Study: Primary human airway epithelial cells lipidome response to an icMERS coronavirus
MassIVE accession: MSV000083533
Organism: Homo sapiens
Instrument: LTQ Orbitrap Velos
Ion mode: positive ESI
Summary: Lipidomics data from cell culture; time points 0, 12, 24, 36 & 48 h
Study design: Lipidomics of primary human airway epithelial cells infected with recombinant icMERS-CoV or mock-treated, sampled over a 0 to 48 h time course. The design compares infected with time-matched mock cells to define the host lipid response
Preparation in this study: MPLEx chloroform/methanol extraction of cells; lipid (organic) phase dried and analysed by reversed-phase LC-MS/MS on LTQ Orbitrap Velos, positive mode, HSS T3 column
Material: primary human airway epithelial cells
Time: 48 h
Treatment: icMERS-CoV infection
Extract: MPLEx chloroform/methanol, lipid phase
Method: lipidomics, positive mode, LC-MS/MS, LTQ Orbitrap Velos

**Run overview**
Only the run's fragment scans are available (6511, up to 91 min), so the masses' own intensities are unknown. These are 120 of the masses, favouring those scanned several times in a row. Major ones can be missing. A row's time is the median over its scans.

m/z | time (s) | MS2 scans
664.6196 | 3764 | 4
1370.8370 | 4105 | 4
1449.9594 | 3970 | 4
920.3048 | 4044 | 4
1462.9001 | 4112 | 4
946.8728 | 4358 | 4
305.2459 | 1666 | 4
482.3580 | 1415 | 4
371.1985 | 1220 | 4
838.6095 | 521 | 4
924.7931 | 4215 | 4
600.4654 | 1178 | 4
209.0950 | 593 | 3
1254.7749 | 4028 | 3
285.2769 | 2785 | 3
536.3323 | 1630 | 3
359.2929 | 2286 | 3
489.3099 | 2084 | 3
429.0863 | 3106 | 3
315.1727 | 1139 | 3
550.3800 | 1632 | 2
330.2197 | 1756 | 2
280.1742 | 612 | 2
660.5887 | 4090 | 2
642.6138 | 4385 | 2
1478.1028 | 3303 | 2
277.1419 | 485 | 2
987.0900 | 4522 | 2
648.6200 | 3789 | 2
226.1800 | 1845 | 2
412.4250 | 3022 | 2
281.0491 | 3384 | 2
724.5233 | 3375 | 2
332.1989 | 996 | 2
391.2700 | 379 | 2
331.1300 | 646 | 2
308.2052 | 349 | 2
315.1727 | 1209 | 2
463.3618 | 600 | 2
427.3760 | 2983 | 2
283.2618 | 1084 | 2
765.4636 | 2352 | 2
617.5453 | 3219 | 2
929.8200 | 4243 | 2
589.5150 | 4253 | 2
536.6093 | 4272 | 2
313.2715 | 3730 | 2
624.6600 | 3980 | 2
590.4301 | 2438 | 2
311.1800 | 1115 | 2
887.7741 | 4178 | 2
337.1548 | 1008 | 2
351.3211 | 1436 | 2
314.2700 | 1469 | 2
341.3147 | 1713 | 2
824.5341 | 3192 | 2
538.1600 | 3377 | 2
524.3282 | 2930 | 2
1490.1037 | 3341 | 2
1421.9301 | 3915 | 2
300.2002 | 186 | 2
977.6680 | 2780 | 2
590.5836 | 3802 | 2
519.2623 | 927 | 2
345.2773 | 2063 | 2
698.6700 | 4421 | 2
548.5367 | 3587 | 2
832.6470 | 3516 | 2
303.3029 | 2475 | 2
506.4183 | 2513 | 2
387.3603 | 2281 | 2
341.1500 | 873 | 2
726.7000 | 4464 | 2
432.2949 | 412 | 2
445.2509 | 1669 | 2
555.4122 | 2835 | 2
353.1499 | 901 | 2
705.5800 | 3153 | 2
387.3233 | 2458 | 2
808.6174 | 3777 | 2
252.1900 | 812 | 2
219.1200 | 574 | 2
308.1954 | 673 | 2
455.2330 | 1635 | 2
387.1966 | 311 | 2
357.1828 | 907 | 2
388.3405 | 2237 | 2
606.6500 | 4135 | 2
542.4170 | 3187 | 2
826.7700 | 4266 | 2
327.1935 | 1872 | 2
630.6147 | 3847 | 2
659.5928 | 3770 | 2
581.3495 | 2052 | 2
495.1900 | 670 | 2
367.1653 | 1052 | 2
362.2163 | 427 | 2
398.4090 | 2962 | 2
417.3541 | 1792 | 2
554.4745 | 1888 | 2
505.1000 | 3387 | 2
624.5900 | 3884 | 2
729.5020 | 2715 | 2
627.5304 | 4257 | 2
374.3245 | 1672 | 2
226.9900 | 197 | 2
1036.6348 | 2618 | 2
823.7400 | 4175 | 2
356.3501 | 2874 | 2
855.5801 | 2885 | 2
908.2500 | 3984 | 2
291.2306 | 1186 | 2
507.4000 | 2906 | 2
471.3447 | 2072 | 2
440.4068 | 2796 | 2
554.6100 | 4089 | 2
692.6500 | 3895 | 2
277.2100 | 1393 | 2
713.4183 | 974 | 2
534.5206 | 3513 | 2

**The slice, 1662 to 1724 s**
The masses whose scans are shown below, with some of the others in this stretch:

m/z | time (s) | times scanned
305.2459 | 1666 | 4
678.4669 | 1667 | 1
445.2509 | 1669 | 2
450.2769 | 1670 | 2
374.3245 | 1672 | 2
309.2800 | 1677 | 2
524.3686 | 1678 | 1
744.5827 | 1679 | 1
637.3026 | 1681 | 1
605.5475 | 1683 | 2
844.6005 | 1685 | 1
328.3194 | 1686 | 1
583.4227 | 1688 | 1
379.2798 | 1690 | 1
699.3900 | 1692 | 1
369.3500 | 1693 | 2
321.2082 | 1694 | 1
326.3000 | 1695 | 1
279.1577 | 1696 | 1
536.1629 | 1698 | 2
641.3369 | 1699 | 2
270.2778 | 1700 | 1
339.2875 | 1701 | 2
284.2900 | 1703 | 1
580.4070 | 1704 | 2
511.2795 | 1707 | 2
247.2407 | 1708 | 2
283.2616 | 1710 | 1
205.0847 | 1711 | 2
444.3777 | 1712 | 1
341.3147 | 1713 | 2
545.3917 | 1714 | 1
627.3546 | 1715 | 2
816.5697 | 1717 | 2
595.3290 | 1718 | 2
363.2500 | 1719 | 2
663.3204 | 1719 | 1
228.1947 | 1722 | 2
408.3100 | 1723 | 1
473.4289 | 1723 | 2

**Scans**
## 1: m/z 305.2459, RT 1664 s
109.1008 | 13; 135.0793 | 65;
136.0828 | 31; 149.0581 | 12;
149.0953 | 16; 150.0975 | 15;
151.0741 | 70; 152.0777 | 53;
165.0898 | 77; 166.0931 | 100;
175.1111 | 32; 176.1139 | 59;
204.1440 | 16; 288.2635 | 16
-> The ion is C20H33O2+.

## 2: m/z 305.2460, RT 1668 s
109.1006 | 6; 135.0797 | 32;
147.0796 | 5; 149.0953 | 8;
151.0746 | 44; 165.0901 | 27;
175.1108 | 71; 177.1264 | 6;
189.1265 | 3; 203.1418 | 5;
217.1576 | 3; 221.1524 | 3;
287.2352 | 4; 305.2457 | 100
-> The ion is C20H33O2+.

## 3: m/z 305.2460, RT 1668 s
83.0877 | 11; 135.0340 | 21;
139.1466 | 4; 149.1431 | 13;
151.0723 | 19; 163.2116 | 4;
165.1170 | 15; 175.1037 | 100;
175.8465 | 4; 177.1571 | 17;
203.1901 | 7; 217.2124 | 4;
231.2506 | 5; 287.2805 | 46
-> The ion is C20H33O2+. This scan alone may not settle the call. Some main peaks are unassigned, so the spectrum may be mixed.

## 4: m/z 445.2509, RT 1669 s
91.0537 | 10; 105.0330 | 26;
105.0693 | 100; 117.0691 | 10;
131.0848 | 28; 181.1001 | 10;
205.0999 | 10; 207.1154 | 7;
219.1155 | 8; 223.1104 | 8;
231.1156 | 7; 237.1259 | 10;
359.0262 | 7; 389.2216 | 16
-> By mass alone: 131.0848 C10H11+, 117.0691 C9H9+, 105.0693 C8H9+, 91.0537 C7H7+. Formula candidates: C21H37N2O8+, score 0.14. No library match.

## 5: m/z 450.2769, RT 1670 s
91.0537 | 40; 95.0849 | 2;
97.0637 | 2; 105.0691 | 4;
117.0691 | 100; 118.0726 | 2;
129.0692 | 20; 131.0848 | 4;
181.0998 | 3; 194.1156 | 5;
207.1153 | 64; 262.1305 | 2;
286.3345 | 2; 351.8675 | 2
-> By mass alone: 129.0692 C10H9+, 117.0691 C9H9+, 91.0537 C7H7+. No formula scored well. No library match.

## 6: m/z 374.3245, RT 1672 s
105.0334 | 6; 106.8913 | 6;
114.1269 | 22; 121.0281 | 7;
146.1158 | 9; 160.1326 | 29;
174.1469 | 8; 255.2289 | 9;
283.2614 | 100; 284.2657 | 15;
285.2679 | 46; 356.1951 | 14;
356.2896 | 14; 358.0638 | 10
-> Losses from the precursor: C3H9NO2 to 283.2614. Ion formula probably C21H44NO4+.

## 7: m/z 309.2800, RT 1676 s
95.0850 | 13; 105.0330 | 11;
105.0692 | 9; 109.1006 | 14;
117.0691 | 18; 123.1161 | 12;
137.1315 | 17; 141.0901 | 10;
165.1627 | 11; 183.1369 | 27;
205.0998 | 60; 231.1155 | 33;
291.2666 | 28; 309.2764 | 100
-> Ion formula probably C20H37O2+.

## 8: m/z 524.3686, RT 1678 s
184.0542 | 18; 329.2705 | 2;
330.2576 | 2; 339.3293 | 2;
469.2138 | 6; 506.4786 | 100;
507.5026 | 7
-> Ion formula probably C26H55NO7P+. Some main peaks are unassigned, so the spectrum may be mixed.

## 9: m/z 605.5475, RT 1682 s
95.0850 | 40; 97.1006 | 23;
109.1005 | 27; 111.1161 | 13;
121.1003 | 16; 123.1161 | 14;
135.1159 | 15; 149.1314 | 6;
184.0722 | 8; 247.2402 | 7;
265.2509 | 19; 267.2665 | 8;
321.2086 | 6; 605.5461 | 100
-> C39H73O4+; most likely C39H74O5 as [M+H-H2O]+. No structure assigned. Likely class: Glycerolipids.

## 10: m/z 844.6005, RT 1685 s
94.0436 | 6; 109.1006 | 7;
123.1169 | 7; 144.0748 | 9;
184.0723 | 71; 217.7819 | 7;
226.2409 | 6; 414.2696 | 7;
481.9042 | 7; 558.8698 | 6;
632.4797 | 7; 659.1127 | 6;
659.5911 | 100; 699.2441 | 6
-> PS 40:2, C46H86NO10P, [M+H]+; phosphatidylserine by its class-specific fragments.

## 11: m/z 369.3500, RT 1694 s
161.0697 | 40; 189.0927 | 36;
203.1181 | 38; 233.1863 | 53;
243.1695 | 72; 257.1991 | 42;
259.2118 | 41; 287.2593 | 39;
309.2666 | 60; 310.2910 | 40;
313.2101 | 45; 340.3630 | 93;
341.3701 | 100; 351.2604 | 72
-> Ion formula probably C27H45+. This scan alone may not settle the call. Some main peaks are unassigned, so the spectrum may be mixed.

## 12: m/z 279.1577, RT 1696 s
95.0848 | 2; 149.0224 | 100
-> C16H23O4+; most likely C16H22O4 as [M+H]+. No structure assigned. Likely class: Benzene and substituted derivatives.

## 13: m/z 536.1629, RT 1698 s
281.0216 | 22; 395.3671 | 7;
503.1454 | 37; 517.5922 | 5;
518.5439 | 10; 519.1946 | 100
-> Likely siloxane background ion. This scan alone may not settle the call.

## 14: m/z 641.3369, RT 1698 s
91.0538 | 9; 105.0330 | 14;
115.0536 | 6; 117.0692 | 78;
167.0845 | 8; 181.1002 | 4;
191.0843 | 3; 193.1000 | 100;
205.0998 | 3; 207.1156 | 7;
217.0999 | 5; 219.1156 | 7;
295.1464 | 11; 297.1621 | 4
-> Ion formula probably C47H45O2+.
Ranked candidates for C47H44O2 [M+H]+: O=C(CC(CC(CC(CC(CC(=O)c1ccccc1)c1ccccc1)c1ccccc1)c1ccccc1)c1ccccc1)c1ccccc1 (in silico) 11%; none of these 89%

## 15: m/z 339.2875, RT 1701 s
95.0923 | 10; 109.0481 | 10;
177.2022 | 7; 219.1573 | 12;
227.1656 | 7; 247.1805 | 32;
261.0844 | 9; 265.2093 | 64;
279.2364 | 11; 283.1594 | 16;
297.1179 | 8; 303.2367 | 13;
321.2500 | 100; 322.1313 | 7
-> The ion is C21H39O3+. This scan alone may not settle the call. Some main peaks are unassigned, so the spectrum may be mixed.

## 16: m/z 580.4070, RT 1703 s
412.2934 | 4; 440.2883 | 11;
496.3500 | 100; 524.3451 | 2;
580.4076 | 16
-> Ion formula probably C35H54N3O4+.

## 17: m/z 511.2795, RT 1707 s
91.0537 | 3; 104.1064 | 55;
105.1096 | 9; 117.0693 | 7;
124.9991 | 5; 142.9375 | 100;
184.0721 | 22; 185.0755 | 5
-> By mass alone: 117.0693 C9H9+, 104.1064 C5H14NO+. No formula scored well. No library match.

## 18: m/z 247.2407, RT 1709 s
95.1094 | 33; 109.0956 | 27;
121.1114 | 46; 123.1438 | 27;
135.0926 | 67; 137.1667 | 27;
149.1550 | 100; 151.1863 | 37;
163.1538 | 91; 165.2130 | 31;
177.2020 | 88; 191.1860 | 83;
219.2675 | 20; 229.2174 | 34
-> The ion is C18H31+. This scan alone may not settle the call. Some main peaks are unassigned, so the spectrum may be mixed.

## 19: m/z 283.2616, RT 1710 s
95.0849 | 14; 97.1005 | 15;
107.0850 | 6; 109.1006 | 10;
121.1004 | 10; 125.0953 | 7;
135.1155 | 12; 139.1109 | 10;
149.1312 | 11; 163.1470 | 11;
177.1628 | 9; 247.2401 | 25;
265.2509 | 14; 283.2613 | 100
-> C18H35O2+; most likely C18H34O2 as [M+H]+. No structure assigned.

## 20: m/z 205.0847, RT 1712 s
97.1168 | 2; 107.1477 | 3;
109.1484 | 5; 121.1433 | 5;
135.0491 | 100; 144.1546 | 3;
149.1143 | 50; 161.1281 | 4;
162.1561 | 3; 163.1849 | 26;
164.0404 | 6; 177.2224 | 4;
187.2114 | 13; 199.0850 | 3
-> Ion formula probably C12H13O3+. This scan alone may not settle the call. Some main peaks are unassigned, so the spectrum may be mixed.

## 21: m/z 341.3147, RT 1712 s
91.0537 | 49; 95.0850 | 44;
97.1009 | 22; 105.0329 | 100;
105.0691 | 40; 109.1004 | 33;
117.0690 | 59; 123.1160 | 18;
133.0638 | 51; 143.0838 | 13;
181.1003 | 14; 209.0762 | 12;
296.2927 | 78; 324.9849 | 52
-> Losses from the precursor: CH3NO to 296.2927. Formula candidates: C20H41N2O2+, score 0.51. Top candidate: [M+H]+ of C20H40N2O2. Under C20H41N2O2+: assigned product ions: 296.2927 C19H38NO+, 133.0638 C9H9O+, 117.0690 C9H9+, 105.0329 C7H5O+. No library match.

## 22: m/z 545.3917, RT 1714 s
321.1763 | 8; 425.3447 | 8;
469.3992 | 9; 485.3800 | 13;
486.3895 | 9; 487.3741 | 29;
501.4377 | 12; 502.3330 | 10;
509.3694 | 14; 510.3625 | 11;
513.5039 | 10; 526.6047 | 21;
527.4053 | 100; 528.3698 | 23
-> Losses from the precursor: 2 H2O to 509.3694. Peaks explained: 509.3694 C32H49N2O3+, 487.3741 C31H51O4+, 486.3895 C31H52NO3+. Ion formula probably C32H53N2O5+.

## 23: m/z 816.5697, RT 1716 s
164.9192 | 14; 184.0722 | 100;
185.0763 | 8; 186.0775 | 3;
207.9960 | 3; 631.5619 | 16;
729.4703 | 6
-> Peaks explained: 631.5619 C41H75O4+, 184.0722 C5H15NO4P+. Lipid PS 38:2 (C44H82NO10P, [M+H]+); chains and positions are not fixed.

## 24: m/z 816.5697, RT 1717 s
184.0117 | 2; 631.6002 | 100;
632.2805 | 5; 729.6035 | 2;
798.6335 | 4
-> The ion is C44H83NO10P+. Likely class: Glycerophospholipids. This scan alone may not settle the call.

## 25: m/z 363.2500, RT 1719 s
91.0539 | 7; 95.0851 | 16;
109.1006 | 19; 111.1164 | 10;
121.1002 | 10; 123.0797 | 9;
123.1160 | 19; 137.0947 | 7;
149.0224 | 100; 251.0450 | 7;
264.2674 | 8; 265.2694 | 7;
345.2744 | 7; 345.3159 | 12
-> Assigned product ions: 149.0224 C8H5O3+, 123.1160 C9H15+, 109.1006 C8H13+. C22H35O4+; most likely C22H34O4 as [M+H]+. No structure assigned. Likely class: Benzene and substituted derivatives.

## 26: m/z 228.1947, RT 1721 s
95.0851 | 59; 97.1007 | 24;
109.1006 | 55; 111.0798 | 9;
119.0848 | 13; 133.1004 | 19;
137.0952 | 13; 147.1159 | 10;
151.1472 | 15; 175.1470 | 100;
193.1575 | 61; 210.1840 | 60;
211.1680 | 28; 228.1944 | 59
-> The ion is C13H26NO2+. Likely class: Fatty Acyls.

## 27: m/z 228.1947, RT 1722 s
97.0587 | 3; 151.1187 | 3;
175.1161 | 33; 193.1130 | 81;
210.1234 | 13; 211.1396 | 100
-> The ion is C13H26NO2+. This scan alone may not settle the call. Some main peaks are unassigned, so the spectrum may be mixed.

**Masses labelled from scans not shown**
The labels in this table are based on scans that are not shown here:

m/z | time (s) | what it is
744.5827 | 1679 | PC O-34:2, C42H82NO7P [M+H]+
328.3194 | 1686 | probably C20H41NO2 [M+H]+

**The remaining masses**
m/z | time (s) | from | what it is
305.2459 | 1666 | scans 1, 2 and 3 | probably C20H33O2+
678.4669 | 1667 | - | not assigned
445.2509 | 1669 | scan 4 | not assigned
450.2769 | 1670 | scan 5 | not assigned
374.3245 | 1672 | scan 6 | tentatively C21H44NO4+
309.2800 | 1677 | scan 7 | tentatively C20H37O2+
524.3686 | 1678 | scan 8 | tentatively C26H55NO7P+ (the spectrum may be mixed)
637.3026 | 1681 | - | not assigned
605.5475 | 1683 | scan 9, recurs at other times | probably C39H74O5 [M+H-H2O]+ (perhaps background, or a peak's tail)
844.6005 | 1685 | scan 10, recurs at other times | PS 40:2, C46H86NO10P [M+H]+ (perhaps background, or a peak's tail)
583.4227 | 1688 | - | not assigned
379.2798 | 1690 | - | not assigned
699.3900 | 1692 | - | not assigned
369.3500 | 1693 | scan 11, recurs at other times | tentatively C27H45+ (the spectrum may be mixed) (perhaps background, or a peak's tail)
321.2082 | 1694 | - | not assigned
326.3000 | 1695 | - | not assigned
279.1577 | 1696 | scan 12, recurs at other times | probably C16H22O4 [M+H]+ (perhaps background, or a peak's tail)
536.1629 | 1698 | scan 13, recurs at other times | probably a siloxane background ion (perhaps background, or a peak's tail)
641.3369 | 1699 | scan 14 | tentatively C47H45O2+
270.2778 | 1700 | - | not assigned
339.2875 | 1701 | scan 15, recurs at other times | probably C21H39O3+ (the spectrum may be mixed) (perhaps background, or a peak's tail)
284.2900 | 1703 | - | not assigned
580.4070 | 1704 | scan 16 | tentatively C35H54N3O4+
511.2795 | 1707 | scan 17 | not assigned
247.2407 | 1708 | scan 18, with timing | probably [M+H-2H2O]+ of the molecule that gives 283.2616 (C18H34O2)
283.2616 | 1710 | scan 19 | probably C18H34O2 [M+H]+
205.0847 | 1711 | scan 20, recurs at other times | tentatively C12H13O3+ (the spectrum may be mixed) (perhaps background, or a peak's tail)
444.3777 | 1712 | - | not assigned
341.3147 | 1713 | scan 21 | not assigned
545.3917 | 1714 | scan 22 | tentatively C32H53N2O5+
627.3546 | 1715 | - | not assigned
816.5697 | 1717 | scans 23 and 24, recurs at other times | PS 38:2, C44H82NO10P [M+H]+ (perhaps background, or a peak's tail)
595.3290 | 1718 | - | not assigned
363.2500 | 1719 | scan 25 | probably C22H34O4 [M+H]+
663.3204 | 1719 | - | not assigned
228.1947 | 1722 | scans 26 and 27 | C13H26NO2+
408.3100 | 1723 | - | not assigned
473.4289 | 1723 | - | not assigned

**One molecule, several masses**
- At 1710 s, 2 masses probably come from one molecule, C18H34O2: 283.2616 [M+H]+ and 247.2407 [M+H-2H2O]+.